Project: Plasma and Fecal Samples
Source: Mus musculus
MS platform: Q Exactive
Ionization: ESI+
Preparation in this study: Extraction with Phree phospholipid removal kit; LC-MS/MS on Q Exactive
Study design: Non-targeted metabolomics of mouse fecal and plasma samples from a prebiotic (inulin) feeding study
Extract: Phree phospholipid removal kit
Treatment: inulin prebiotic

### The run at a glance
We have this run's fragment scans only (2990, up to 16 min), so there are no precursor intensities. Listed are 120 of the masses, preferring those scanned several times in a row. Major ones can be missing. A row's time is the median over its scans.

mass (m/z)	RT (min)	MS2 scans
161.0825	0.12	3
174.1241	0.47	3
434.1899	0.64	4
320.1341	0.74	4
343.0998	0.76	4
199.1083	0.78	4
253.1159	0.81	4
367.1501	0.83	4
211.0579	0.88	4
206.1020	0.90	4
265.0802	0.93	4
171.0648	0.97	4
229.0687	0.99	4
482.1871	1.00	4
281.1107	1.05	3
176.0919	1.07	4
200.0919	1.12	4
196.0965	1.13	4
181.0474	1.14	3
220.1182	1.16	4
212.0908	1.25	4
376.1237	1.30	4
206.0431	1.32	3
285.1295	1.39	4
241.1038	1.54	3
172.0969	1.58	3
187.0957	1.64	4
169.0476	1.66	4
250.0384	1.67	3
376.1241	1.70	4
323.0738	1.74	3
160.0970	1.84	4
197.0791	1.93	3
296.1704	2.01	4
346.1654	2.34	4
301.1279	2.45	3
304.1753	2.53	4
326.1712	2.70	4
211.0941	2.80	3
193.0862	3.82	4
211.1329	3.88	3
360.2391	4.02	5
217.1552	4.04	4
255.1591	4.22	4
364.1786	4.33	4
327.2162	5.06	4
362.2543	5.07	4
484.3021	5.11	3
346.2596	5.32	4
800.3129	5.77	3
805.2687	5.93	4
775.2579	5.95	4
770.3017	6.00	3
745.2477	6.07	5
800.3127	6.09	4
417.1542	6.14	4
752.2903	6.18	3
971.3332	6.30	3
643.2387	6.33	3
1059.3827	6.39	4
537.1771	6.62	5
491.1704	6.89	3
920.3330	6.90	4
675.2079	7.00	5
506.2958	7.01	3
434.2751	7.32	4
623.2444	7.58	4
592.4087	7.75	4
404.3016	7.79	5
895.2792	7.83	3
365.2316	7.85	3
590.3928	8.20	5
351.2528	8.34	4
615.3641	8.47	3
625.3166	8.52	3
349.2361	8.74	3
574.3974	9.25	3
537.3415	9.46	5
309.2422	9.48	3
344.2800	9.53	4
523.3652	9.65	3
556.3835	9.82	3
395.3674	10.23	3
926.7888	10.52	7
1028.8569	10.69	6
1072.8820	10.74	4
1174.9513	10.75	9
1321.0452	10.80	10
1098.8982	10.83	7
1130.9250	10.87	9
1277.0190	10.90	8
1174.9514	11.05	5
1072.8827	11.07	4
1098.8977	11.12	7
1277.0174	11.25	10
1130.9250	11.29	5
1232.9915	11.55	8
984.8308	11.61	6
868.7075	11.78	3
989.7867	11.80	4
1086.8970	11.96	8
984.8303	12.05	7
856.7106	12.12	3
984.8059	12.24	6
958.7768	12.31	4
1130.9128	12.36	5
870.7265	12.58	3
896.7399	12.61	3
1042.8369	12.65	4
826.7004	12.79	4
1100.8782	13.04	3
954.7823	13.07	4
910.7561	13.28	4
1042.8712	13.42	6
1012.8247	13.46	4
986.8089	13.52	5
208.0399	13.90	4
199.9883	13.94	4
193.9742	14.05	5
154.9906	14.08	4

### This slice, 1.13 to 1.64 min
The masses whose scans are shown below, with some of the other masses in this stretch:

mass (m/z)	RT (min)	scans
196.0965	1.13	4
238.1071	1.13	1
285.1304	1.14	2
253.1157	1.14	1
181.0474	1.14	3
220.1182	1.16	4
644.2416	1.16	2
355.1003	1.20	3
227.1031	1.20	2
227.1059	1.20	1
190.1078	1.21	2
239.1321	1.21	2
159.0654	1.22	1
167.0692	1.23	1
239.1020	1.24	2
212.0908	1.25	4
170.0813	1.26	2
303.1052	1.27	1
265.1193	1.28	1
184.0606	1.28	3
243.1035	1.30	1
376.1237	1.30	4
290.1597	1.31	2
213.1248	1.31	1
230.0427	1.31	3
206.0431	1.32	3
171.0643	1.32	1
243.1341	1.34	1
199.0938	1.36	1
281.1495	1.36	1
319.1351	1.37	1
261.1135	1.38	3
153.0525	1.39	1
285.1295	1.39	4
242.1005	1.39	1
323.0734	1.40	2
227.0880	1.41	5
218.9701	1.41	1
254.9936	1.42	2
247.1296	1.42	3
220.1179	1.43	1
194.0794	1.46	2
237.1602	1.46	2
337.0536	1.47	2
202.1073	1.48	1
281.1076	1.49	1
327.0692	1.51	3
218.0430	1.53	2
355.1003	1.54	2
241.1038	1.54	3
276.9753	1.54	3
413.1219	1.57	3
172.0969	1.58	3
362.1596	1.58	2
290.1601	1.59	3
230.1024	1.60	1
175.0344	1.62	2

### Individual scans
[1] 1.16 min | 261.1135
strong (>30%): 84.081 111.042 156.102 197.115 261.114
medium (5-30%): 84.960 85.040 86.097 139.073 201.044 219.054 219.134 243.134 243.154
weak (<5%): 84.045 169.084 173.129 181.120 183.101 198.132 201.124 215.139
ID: Fragments with one fitting formula: 86.097 C5H12N+, 85.040 C3H5N2O+, 84.081 C5H10N+. Possible markers: 84.081 (lysine or pipecolate immonium). No formula scored well. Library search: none.

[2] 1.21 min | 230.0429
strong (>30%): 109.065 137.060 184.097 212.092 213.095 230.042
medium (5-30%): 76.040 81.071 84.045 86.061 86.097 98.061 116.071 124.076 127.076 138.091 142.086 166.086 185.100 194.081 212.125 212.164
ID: Fragments with one fitting formula: 116.071 C5H10NO2+, 86.061 C4H8NO+, 84.045 C4H6NO+, 76.040 C2H6NO2+. No formula scored well. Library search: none.

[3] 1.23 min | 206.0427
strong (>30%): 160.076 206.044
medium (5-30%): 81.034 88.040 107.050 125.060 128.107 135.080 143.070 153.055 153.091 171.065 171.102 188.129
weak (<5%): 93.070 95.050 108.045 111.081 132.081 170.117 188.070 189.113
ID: The ion is C8H9NNaO4+. Another ion of the same compound would help confirm this.

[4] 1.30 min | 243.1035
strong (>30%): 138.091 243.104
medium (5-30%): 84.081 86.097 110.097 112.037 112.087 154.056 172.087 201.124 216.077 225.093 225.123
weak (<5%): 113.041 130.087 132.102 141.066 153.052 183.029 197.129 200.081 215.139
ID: Losses from the precursor: H2O to 225.093. Fragments with one fitting formula: 112.087 C5H10N3+. No formula scored well. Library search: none.

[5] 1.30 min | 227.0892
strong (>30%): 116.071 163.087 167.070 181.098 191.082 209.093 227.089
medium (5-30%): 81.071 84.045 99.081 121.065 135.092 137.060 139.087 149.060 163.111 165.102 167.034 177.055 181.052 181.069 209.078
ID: Tentative composition C9H16NaO5+. This spectrum alone may not be enough to confirm it. Much of the strong signal is not assigned to this ion.

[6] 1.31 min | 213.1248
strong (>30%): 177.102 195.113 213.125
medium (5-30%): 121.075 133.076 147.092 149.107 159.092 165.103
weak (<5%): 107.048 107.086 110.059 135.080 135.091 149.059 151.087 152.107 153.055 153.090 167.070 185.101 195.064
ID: Fragments with one fitting formula: 165.103 C9H13N2O+, 159.092 C10H11N2+, 149.107 C9H13N2+, 147.092 C9H11N2+. No formula scored well. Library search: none.

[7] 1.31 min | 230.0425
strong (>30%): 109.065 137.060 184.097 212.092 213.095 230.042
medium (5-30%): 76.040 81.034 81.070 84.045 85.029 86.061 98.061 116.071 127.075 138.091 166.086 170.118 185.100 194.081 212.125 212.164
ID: Tentative composition C10H9NNaO4+. Another ion of the same compound would help confirm this.

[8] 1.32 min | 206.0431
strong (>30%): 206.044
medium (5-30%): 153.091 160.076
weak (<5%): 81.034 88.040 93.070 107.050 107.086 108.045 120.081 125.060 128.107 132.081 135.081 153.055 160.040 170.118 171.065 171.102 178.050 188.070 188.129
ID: Tentative composition C8H9NNaO4+. Another ion of the same compound would help confirm this.

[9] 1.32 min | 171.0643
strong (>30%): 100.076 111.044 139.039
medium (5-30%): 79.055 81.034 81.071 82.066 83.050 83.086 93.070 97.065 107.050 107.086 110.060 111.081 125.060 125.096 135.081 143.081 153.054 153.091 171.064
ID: Losses from the precursor: CH4O to 139.039, CH2O2 to 125.060, C2H4O2 to 111.044, CH2O2 + H2O to 107.050. Fragments with one fitting formula: 139.039 C7H7O3+, 125.060 C7H9O2+, 111.081 C7H11O+, 111.044 C6H7O2+, 110.060 C6H8NO+, 107.050 C7H7O+, 97.065 C6H9O+, 93.070 C7H9+, 83.086 C6H11+, 83.050 C5H7O+, 81.071 C6H9+, 81.034 C5H5O+, 79.055 C6H7+. No formula scored well. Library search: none.

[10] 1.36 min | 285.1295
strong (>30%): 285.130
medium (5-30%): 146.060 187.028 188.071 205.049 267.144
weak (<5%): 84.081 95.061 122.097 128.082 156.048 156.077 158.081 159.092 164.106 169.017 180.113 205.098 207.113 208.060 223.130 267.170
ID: Fragments with one fitting formula: 156.077 C6H10N3O2+, 128.082 C5H10N3O+, 84.081 C5H10N+. Possible markers: 84.081 (lysine or pipecolate immonium). No formula scored well. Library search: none.

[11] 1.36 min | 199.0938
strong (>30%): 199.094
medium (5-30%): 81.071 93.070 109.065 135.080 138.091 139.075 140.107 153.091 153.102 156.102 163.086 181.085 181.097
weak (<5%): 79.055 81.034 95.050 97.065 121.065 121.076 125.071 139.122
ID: Losses from the precursor: H2O to 181.085. Fragments with one fitting formula: 153.102 C8H13N2O+, 125.071 C6H9N2O+, 121.076 C7H9N2+. No formula scored well. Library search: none.

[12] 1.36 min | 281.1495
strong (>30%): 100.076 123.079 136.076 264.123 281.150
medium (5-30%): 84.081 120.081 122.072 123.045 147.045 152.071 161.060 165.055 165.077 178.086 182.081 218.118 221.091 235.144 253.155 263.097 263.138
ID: The ion is C14H21N2O4+. (p = 0.98). Likely class: Carboxylic acids and derivatives.
Peaks: 281.150 = C14H21N2O4+ (precursor) | 264.123 = C14H18NO4+ | 253.155 = C13H21N2O3+ | 235.144 = C13H19N2O2+ | 218.118 = C13H16NO2+ | 182.081 = C9H12NO3+ | 178.086 = C10H12NO2+ | 165.055 = C9H9O3+ | 161.060 = C10H9O2+ | 152.071 = C8H10NO2+ | 147.045 = C9H7O2+ | 136.076 = C8H10NO+ | 123.045 = C7H7O2+ | 120.081 = C8H10N+ | 100.076 = C5H10NO+ | 84.081 = C5H10N+

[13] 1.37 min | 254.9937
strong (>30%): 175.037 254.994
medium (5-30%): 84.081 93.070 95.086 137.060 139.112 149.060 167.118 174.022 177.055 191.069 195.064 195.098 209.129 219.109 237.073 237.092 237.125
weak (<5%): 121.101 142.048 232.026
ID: Losses from the precursor: SO3 to 175.037. No formula scored well. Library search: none.

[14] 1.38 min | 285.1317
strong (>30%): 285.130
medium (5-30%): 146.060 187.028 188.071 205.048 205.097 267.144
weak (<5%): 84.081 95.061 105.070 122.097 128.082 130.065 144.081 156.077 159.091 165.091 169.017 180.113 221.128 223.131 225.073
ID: Fragments with one fitting formula: 156.077 C6H10N3O2+, 144.081 C10H10N+, 128.082 C5H10N3O+, 105.070 C8H9+, 84.081 C5H10N+. No formula scored well. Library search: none.

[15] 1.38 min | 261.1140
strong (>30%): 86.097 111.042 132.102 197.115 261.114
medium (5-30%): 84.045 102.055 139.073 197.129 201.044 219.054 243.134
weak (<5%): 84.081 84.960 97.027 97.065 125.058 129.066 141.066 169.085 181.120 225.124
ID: Fragments with one fitting formula: 97.065 C6H9O+. No formula scored well. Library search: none.

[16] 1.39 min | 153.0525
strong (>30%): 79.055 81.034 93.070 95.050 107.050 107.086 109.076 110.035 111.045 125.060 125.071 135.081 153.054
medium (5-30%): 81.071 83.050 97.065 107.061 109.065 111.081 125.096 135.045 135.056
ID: Fragments with one fitting formula: 111.045 C6H7O2+, 110.035 C4H4N3O+, 107.061 C6H7N2+, 97.065 C6H9O+, 83.050 C5H7O+, 81.071 C6H9+, 81.034 C5H5O+. No formula scored well. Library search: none.

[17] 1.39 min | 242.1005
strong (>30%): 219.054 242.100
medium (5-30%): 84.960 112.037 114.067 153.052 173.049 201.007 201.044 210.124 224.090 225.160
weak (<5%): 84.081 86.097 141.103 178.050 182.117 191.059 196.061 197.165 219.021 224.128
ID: Tentative composition C9H17NNaO5+. A better scan would help confirm this.

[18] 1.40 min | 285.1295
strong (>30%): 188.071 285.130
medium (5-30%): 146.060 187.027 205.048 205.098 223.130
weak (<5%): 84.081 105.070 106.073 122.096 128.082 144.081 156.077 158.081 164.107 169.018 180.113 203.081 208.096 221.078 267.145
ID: Fragments with one fitting formula: 156.077 C6H10N3O2+, 128.082 C5H10N3O+, 84.081 C5H10N+. No formula scored well. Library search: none.

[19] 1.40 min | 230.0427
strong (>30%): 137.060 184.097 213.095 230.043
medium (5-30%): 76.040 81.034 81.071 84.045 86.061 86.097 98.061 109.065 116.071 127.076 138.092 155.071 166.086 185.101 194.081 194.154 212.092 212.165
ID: Fragments with one fitting formula: 116.071 C5H10NO2+, 86.061 C4H8NO+, 84.045 C4H6NO+, 81.034 C5H5O+, 76.040 C2H6NO2+. Possible markers: 84.045 (glutamate or glutamine fragment). No formula scored well. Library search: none.

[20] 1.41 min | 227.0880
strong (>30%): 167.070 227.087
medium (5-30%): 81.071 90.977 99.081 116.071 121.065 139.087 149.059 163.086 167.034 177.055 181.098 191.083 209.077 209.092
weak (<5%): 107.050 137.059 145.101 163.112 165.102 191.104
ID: Losses from the precursor: H2O to 209.077. Fragments with one fitting formula: 99.081 C6H11O+, 81.071 C6H9+. No formula scored well. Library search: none.

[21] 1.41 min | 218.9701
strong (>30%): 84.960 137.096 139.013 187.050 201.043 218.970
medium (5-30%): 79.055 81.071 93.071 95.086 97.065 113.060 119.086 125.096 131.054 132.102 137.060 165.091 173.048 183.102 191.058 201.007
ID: Losses from the precursor: SO3 to 139.013. No formula scored well. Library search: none.

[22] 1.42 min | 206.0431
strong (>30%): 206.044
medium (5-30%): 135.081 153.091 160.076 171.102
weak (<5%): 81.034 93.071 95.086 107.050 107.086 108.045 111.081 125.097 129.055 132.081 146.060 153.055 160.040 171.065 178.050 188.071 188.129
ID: Tentative composition C8H9NNaO4+. Another ion of the same compound would help confirm this.

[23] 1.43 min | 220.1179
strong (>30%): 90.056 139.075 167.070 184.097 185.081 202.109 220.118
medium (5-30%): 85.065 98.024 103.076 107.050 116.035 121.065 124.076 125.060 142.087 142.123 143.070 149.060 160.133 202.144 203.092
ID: [M+H]+ of C9H17NO5; best candidate, uncertain: pantothenic acid, CC(C)(CO)C(O)C(=O)NCCC(=O)O. (p = 0.57).
Peaks: 220.118 = C9H18NO5+ (precursor) | 203.092 = C9H15O5+ | 185.081 = C9H13O4+ | 184.097 = C9H14NO3+ | 167.070 = C9H11O3+ | 149.060 = C9H9O2+ | 143.070 = C7H11O3+ | 142.123 = C8H16NO+ | 142.087 = C7H12NO2+ | 139.075 = C8H11O2+ | 125.060 = C7H9O2+ | 124.076 = C7H10NO+ | 121.065 = C8H9O+ | 116.035 = C4H6NO3+ | 107.050 = C7H7O+ | 103.076 = C5H11O2+ | 98.024 = C4H4NO2+ | 90.056 = C3H8NO2+ | 85.065 = C5H9O+
Candidates for C9H17NO5 [M+H]+, with the chance of each: 57% pantothenic acid, CC(C)(CO)C(O)C(=O)NCCC(=O)O | 13% CC(C)(CO)C(O)C(=O)OCCC(N)=O | 5% 4-(3-aminopropanoyloxy)-2-hydroxy-3,3-dimethylbutanoic acid, CC(C)(COC(=O)CCN)C(O)C(=O)O | 4% 3-[(2,4-dihydroxy-4-methylpentanoyl)amino]propanoic acid, CC(C)(O)CC(O)C(=O)NCCC(=O)O | 21% not listed

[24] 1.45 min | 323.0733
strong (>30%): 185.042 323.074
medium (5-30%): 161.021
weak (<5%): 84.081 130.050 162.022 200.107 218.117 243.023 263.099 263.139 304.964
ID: Ion C13H16NaO8+, likely [M+Na]+ of C13H16O8; structure open. (p = 0.89). Likely class: Organooxygen compounds. A better scan would help confirm this.
Peaks: 323.074 = C13H16NaO8+ (precursor) | 185.042 = C6H10NaO5+ | 161.021 = C7H6NaO3+

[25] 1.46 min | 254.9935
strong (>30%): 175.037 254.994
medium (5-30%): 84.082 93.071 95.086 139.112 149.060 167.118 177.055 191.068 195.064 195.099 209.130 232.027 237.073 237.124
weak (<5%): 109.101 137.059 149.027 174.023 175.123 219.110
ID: Losses from the precursor: SO3 to 175.037. No formula scored well. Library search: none.

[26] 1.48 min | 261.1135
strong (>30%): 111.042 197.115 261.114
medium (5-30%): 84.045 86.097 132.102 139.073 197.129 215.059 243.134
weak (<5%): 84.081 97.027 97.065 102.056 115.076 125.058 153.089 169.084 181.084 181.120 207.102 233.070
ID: Fragments with one fitting formula: 132.102 C6H14NO2+, 115.076 C6H11O2+, 102.056 C4H8NO2+, 97.065 C6H9O+, 86.097 C5H12N+, 84.081 C5H10N+, 84.045 C4H6NO+. Possible markers: 86.097 (leucine or isoleucine immonium), 84.045 (glutamate or glutamine fragment). No formula scored well. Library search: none.

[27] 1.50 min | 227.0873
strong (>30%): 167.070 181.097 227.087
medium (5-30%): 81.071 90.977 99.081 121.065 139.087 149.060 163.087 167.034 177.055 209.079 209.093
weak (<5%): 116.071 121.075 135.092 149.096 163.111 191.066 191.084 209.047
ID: Fragments with one fitting formula: 121.065 C8H9O+, 99.081 C6H11O+, 81.071 C6H9+. No formula scored well. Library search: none.

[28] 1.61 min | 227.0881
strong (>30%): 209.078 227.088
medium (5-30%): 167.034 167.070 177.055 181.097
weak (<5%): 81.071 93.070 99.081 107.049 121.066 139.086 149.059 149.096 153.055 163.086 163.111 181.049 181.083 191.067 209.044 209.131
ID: Losses from the precursor: H2O to 209.078. Fragments with one fitting formula: 153.055 C8H9O3+, 99.081 C6H11O+, 81.071 C6H9+. No formula scored well. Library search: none.

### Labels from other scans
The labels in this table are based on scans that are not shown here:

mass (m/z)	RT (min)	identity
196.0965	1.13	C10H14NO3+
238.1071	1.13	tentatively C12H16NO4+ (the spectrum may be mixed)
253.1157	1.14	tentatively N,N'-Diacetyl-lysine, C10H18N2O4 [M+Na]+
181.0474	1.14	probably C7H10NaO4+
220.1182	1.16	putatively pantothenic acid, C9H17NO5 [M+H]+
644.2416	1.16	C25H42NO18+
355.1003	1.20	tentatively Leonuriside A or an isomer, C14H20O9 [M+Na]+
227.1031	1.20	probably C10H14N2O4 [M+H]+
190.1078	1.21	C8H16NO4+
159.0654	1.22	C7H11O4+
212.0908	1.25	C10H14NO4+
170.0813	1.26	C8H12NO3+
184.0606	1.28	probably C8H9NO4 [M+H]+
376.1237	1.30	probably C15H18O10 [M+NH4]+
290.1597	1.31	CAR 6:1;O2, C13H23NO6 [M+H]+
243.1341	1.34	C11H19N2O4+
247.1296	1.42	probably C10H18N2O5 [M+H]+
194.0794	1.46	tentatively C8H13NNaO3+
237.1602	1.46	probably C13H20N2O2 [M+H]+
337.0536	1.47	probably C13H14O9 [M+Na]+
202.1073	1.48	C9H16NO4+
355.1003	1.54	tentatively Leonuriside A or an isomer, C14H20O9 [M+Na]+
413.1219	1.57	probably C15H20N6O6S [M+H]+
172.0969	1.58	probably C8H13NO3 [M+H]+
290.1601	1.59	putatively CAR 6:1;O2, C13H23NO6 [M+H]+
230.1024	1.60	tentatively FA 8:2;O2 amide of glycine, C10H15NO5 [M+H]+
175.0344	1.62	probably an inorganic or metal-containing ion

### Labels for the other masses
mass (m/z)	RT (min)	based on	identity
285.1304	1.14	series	probably an ethoxylated polymer, one of a series with steps of C2H4O
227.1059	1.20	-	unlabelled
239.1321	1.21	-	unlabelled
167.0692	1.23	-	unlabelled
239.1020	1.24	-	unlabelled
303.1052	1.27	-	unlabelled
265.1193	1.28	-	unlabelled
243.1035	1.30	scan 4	unlabelled
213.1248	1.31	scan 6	unlabelled
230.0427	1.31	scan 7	tentatively C10H9NNaO4+
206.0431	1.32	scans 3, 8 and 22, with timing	probably [M+Na]+ of the molecule that gives 184.0606 (C8H9NO4)
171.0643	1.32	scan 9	unlabelled
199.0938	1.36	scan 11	unlabelled
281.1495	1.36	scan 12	C14H21N2O4+
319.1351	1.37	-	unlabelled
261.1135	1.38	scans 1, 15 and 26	unlabelled
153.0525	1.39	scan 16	unlabelled
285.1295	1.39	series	probably an ethoxylated polymer, one of a series with steps of C2H4O
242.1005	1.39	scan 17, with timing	probably [M+Na]+ of the molecule that gives 220.1179 (tentatively pantothenic acid)
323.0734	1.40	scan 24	probably C13H16O8 [M+Na]+
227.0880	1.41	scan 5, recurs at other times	tentatively C9H16NaO5+ (the spectrum may be mixed) (perhaps background, or a peak's tail)
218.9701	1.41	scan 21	unlabelled
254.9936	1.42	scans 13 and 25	unlabelled
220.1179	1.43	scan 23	tentatively pantothenic acid, C9H17NO5 [M+H]+
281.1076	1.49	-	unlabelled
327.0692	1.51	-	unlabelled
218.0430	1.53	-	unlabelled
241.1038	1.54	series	probably an ethoxylated polymer, one of a series with steps of C2H4O
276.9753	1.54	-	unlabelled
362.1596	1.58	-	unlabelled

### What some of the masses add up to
- At 1.28 min, 2 masses probably come from one molecule, C8H9NO4: 184.0606 [M+H]+ and 206.0431 [M+Na]+.
- At 1.43 min, 2 masses probably come from one molecule, tentatively pantothenic acid (C9H17NO5): 220.1179 [M+H]+ and 242.1005 [M+Na]+.